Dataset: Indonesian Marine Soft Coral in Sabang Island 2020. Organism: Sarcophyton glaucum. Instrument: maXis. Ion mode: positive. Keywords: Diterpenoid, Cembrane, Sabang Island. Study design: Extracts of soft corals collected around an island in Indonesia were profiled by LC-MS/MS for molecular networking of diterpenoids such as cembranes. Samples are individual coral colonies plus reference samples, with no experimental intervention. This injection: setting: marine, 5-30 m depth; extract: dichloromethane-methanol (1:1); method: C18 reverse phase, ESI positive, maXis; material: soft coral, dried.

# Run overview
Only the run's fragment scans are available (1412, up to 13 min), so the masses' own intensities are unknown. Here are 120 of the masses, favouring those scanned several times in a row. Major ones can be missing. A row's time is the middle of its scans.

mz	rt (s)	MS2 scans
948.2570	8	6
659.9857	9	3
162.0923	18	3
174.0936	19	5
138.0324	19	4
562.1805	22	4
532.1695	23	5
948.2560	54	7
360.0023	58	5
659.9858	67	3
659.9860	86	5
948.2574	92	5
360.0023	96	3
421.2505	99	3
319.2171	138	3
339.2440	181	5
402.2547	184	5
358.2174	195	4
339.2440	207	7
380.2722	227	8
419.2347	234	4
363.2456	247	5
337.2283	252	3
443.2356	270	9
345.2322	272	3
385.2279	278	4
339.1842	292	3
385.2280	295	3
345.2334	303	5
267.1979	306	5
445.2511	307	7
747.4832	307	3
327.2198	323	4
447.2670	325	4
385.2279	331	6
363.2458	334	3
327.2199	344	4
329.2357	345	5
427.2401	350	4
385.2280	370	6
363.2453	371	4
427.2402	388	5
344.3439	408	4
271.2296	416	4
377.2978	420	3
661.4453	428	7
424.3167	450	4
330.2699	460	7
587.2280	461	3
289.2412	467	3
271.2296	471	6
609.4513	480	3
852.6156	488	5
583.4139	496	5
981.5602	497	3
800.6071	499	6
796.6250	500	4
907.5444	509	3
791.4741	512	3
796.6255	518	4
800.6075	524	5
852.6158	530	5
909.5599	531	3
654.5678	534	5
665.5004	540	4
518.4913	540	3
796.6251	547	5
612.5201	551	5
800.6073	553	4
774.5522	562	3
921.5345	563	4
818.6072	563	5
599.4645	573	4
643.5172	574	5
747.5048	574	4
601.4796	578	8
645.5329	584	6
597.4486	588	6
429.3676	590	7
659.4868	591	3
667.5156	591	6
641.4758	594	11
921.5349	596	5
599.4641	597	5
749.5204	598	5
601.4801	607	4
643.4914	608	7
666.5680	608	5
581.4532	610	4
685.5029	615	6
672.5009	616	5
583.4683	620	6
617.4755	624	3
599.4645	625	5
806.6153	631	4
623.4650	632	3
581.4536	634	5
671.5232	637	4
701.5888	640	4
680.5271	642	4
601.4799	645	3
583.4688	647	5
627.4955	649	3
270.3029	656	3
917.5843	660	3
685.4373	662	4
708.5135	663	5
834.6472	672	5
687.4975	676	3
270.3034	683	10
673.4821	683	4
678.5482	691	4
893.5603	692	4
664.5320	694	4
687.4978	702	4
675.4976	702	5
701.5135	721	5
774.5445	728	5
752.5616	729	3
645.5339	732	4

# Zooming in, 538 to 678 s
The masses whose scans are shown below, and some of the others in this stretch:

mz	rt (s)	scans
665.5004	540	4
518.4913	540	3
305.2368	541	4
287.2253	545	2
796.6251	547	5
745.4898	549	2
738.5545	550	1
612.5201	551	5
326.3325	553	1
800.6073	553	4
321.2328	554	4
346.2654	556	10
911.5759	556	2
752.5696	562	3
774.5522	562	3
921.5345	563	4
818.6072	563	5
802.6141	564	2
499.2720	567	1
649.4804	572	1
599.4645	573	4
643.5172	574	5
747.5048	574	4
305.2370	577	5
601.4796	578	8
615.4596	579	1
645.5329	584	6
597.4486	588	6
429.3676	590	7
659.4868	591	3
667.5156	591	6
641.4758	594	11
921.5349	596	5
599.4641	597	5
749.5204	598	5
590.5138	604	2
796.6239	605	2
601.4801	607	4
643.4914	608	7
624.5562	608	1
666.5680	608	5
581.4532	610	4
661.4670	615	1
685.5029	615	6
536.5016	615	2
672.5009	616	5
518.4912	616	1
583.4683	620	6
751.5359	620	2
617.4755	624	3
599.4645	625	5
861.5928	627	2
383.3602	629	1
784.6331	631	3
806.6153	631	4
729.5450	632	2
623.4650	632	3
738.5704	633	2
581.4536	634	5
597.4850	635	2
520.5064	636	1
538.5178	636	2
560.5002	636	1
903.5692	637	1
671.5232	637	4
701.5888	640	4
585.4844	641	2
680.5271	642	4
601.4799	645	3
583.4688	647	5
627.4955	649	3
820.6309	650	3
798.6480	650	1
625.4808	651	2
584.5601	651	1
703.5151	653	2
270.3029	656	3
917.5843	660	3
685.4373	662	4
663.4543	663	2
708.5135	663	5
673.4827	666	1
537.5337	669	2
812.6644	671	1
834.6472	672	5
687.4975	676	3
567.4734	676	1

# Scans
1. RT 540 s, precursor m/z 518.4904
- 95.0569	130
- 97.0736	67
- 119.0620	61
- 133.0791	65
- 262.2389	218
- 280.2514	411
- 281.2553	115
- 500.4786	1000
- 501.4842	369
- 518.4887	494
Neutral losses: H2O to 500.4786.

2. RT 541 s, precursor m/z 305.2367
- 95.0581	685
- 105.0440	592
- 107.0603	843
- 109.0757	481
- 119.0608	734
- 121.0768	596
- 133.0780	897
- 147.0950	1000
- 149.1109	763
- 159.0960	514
Not annotated.

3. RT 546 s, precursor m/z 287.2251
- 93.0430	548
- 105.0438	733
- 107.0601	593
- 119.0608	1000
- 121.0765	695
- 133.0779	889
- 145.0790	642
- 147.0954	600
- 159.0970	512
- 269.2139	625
Neutral losses: H2O to 269.2139. By mass alone: 119.0608 C7H7N2+.

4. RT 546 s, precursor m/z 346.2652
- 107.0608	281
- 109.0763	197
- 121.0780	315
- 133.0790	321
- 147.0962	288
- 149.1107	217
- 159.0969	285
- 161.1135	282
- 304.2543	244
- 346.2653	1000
Neutral losses: C2H2O to 304.2543. By mass alone: 109.0763 C6H9N2+, 107.0608 C6H7N2+.

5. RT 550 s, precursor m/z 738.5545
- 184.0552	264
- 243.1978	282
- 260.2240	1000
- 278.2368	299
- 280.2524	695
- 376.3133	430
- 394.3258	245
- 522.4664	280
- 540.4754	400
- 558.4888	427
Neutral losses: C6H12O6 to 558.4888.

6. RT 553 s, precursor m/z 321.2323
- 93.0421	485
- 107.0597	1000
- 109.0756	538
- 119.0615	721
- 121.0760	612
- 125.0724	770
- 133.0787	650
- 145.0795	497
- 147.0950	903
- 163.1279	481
By mass alone: 109.0756 C6H9N2+.

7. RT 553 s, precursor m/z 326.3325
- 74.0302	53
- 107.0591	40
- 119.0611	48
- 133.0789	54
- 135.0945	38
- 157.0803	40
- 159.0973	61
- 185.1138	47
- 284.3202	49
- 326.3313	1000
Neutral losses: C2H2O to 284.3202.

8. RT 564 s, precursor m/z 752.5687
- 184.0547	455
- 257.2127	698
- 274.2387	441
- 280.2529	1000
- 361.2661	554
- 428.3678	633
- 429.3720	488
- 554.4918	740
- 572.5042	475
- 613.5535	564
Tentative composition C43H78NO9+.

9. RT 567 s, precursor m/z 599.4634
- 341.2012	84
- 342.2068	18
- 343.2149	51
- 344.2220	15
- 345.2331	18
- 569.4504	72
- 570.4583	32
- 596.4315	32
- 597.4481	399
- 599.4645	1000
Ranked ion formulas (unconfirmed): C33H63N2O7+, score 0.09. Neutral losses: CH2O to 569.4504.

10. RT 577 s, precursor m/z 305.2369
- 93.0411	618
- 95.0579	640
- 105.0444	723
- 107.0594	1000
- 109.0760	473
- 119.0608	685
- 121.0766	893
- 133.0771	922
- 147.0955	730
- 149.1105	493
By mass alone: 105.0444 C6H5N2+.

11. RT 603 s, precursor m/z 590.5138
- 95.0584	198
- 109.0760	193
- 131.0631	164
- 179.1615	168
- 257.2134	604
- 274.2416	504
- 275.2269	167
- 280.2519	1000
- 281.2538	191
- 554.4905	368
Neutral losses: 2 H2O to 554.4905. By mass alone: 109.0760 C6H9N2+.

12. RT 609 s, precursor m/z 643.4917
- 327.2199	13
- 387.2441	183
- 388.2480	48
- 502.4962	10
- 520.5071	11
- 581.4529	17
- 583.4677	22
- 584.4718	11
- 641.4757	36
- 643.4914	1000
Tentative composition C38H68NaO6+.

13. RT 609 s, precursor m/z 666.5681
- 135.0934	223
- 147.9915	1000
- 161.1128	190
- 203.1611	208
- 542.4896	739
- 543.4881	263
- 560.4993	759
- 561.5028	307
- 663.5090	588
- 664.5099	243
Tentative composition C40H76NO6+. Some main peaks are unassigned, so the spectrum may be mixed.

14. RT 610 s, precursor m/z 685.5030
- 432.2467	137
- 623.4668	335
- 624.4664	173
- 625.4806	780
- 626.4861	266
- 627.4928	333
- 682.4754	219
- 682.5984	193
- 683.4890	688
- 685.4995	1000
C40H70NaO7+; most likely C40H70O7 as [M+Na]+. No structure assigned.

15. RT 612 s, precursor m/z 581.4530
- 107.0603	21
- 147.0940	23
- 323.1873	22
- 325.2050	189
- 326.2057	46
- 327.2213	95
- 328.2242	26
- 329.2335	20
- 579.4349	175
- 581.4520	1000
By mass alone: 107.0603 C6H7N2+.

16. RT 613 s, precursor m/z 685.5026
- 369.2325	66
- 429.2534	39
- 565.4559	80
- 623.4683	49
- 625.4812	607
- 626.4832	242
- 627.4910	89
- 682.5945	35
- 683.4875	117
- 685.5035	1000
C40H70NaO7+; most likely C40H70O7 as [M+Na]+. No structure assigned.
Peak assignments: 625.4812 C38H66NaO5+ (C2H4O2 lost); 685.5035 C40H70NaO7+ precursor

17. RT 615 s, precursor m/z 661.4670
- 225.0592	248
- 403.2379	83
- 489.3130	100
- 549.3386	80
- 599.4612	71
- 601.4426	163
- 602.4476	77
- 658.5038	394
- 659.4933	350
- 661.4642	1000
Tentative composition C37H66NaO8+.

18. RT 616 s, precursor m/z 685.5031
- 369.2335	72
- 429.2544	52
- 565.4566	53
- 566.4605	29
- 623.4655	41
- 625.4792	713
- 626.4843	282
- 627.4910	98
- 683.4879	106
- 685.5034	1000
C40H70NaO7+; most likely C40H70O7 as [M+Na]+. No structure assigned.
Peak assignments: 625.4792 C38H66NaO5+ (C2H4O2 lost); 685.5034 C40H70NaO7+ precursor

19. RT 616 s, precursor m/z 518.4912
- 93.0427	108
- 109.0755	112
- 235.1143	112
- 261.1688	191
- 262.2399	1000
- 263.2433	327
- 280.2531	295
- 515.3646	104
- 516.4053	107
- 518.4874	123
By mass alone: 109.0755 C6H9N2+.

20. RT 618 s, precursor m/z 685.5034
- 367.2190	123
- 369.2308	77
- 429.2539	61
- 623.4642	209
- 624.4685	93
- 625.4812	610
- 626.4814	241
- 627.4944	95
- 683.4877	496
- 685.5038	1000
C40H70NaO7+; most likely C40H70O7 as [M+Na]+. No structure assigned.

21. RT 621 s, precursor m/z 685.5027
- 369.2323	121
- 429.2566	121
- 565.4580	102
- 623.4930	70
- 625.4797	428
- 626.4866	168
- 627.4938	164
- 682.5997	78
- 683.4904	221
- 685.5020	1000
C40H70NaO7+; most likely C40H70O7 as [M+Na]+. No structure assigned.
Peak assignments: 565.4580 C36H62NaO3+; 625.4797 C38H66NaO5+ (C2H4O2 lost); 626.4866 C38H67NaO5+•; 627.4938 C38H68NaO5+ (C2H2O2 lost); 685.5020 C40H70NaO7+ precursor

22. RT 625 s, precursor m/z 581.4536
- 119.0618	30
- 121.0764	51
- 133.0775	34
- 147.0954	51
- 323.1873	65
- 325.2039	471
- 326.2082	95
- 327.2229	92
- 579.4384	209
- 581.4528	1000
Unknown.

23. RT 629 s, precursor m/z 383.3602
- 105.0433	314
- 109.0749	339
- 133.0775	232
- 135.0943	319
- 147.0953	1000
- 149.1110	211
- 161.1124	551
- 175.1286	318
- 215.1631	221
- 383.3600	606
Unknown.

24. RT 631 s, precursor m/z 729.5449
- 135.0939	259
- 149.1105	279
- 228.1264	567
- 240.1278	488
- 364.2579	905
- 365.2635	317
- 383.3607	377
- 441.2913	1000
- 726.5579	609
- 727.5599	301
Unassigned.

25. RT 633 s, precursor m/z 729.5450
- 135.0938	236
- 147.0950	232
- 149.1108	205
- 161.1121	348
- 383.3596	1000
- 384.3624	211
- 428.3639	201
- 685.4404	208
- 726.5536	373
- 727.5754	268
Unknown.

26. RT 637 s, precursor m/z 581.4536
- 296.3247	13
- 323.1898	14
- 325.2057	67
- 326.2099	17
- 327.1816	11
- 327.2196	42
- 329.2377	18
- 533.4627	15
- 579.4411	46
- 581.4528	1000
Not annotated.

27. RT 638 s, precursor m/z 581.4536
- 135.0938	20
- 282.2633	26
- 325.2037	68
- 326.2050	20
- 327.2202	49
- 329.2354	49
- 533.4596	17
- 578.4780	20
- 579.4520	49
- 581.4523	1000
Not annotated.

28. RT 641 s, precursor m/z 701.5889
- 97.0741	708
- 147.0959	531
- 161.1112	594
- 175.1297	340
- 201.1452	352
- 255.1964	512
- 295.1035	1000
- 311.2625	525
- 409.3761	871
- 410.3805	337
Unassigned.

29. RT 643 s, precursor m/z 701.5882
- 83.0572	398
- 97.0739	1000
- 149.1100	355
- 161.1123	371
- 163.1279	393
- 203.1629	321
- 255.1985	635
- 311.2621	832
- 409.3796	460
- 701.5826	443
No confident match or formula.

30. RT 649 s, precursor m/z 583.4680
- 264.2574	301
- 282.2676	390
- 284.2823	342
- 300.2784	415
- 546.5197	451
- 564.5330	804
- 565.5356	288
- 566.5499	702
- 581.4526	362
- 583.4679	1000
No confident match or formula.

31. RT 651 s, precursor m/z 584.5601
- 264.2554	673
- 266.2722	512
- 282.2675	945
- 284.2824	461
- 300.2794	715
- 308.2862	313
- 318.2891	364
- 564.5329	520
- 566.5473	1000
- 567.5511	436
Neutral losses: H2O to 566.5473.

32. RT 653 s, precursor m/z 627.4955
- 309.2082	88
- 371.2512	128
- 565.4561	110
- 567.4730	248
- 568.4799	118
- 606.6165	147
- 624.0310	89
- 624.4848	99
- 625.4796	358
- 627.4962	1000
Neutral losses: C2H4O2 to 567.4730.

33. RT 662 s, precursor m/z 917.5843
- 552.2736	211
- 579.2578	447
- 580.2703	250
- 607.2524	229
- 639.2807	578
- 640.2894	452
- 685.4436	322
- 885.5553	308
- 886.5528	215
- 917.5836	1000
Neutral losses: CH4O to 885.5553.

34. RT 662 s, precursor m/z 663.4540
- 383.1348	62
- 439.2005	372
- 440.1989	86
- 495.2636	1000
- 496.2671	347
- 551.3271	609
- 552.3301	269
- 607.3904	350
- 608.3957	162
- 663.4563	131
[M+H]+, C42H63O4P, CC(C)(C)c1ccc(OP(=O)(Oc2ccc(C(C)(C)C)cc2C(C)(C)C)Oc2ccc(C(C)(C)C)cc2C(C)(C)C)c(C(C)(C)C)c1, Tris(2,4-di-tert-butylphenyl)phosphate [level 2].
Peak assignments: 551.3271 C34H48O4P+; 607.3904 C38H56O4P+ (C4H8 lost); 663.4563 C42H64O4P+ precursor

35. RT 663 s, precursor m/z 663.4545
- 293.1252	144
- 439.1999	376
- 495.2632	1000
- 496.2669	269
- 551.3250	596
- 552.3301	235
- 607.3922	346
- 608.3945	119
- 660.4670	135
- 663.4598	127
The ion is C42H64O4P+. A better scan would help confirm this.

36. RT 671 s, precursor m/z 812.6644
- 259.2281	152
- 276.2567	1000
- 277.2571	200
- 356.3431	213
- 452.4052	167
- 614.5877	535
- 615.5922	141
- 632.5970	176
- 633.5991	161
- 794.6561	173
Tentative composition C47H90NO9+.

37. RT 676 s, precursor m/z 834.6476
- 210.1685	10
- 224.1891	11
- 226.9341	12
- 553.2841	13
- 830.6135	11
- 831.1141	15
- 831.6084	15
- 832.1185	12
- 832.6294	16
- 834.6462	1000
Tentative composition C47H89NNaO9+. This ion alone may not settle the call.

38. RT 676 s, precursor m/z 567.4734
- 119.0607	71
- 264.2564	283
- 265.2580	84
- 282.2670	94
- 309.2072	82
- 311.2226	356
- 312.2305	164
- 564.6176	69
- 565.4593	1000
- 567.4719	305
Ranked ion formulas (unconfirmed): C33H63N2O5+, score 0.13. By mass alone: 119.0607 C7H7N2+.

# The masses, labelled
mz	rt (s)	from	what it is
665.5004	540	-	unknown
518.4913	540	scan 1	unknown
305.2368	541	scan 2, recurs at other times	unknown (perhaps background, or a peak's tail)
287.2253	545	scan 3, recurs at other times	unknown (perhaps background, or a peak's tail)
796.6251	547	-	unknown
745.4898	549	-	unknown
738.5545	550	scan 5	unknown
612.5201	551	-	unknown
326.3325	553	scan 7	unknown
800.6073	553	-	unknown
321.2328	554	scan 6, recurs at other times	unknown (perhaps background, or a peak's tail)
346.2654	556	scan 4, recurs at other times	unknown (perhaps background, or a peak's tail)
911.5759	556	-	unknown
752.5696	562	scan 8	tentatively C43H78NO9+
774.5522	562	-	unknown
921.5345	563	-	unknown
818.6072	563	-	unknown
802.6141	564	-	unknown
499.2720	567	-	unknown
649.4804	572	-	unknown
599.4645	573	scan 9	unknown
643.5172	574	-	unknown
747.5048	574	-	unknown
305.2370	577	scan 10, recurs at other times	unknown (perhaps background, or a peak's tail)
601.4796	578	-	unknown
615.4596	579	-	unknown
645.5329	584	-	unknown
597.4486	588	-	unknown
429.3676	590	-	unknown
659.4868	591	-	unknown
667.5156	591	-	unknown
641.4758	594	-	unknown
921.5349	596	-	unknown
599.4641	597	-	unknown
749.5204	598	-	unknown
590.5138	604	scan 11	unknown
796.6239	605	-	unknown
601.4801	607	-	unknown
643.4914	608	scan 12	tentatively C38H68NaO6+
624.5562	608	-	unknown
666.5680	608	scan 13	tentatively C40H76NO6+ (the spectrum may be mixed)
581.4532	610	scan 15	unknown
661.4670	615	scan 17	tentatively C37H66NaO8+
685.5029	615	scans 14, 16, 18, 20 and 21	probably C40H70O7 [M+Na]+
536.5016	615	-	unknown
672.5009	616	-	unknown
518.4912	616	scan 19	unknown
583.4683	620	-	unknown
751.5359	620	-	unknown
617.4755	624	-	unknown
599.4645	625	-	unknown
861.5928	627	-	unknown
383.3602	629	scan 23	unknown
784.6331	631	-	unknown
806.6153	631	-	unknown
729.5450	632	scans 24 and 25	unknown
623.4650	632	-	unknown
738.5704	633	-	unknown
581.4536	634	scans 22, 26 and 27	unknown
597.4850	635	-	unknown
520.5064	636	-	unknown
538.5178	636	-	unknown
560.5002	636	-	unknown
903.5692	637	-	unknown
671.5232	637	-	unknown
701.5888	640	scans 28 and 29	unknown
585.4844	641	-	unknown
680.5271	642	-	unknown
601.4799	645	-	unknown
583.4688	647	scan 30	unknown
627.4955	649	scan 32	unknown
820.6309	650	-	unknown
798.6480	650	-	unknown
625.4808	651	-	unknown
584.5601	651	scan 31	unknown
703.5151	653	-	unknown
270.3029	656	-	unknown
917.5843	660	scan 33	unknown
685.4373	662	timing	probably [M+Na]+ of the molecule that gives 663.4543 (putatively Tris(2,4-di-tert-butylphenyl)phosphate), usually a lab contaminant
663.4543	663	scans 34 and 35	putatively Tris(2,4-di-tert-butylphenyl)phosphate, C42H63O4P [M+H]+, usually a lab contaminant
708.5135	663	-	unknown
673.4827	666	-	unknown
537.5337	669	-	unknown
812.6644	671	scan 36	tentatively C47H90NO9+
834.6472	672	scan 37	tentatively C47H89NNaO9+
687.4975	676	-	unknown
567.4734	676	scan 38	unknown

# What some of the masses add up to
- At 663 s, 2 masses probably come from one molecule, putatively Tris(2,4-di-tert-butylphenyl)phosphate (C42H63O4P), usually a lab contaminant: 663.4543 [M+H]+ and 685.4373 [M+Na]+.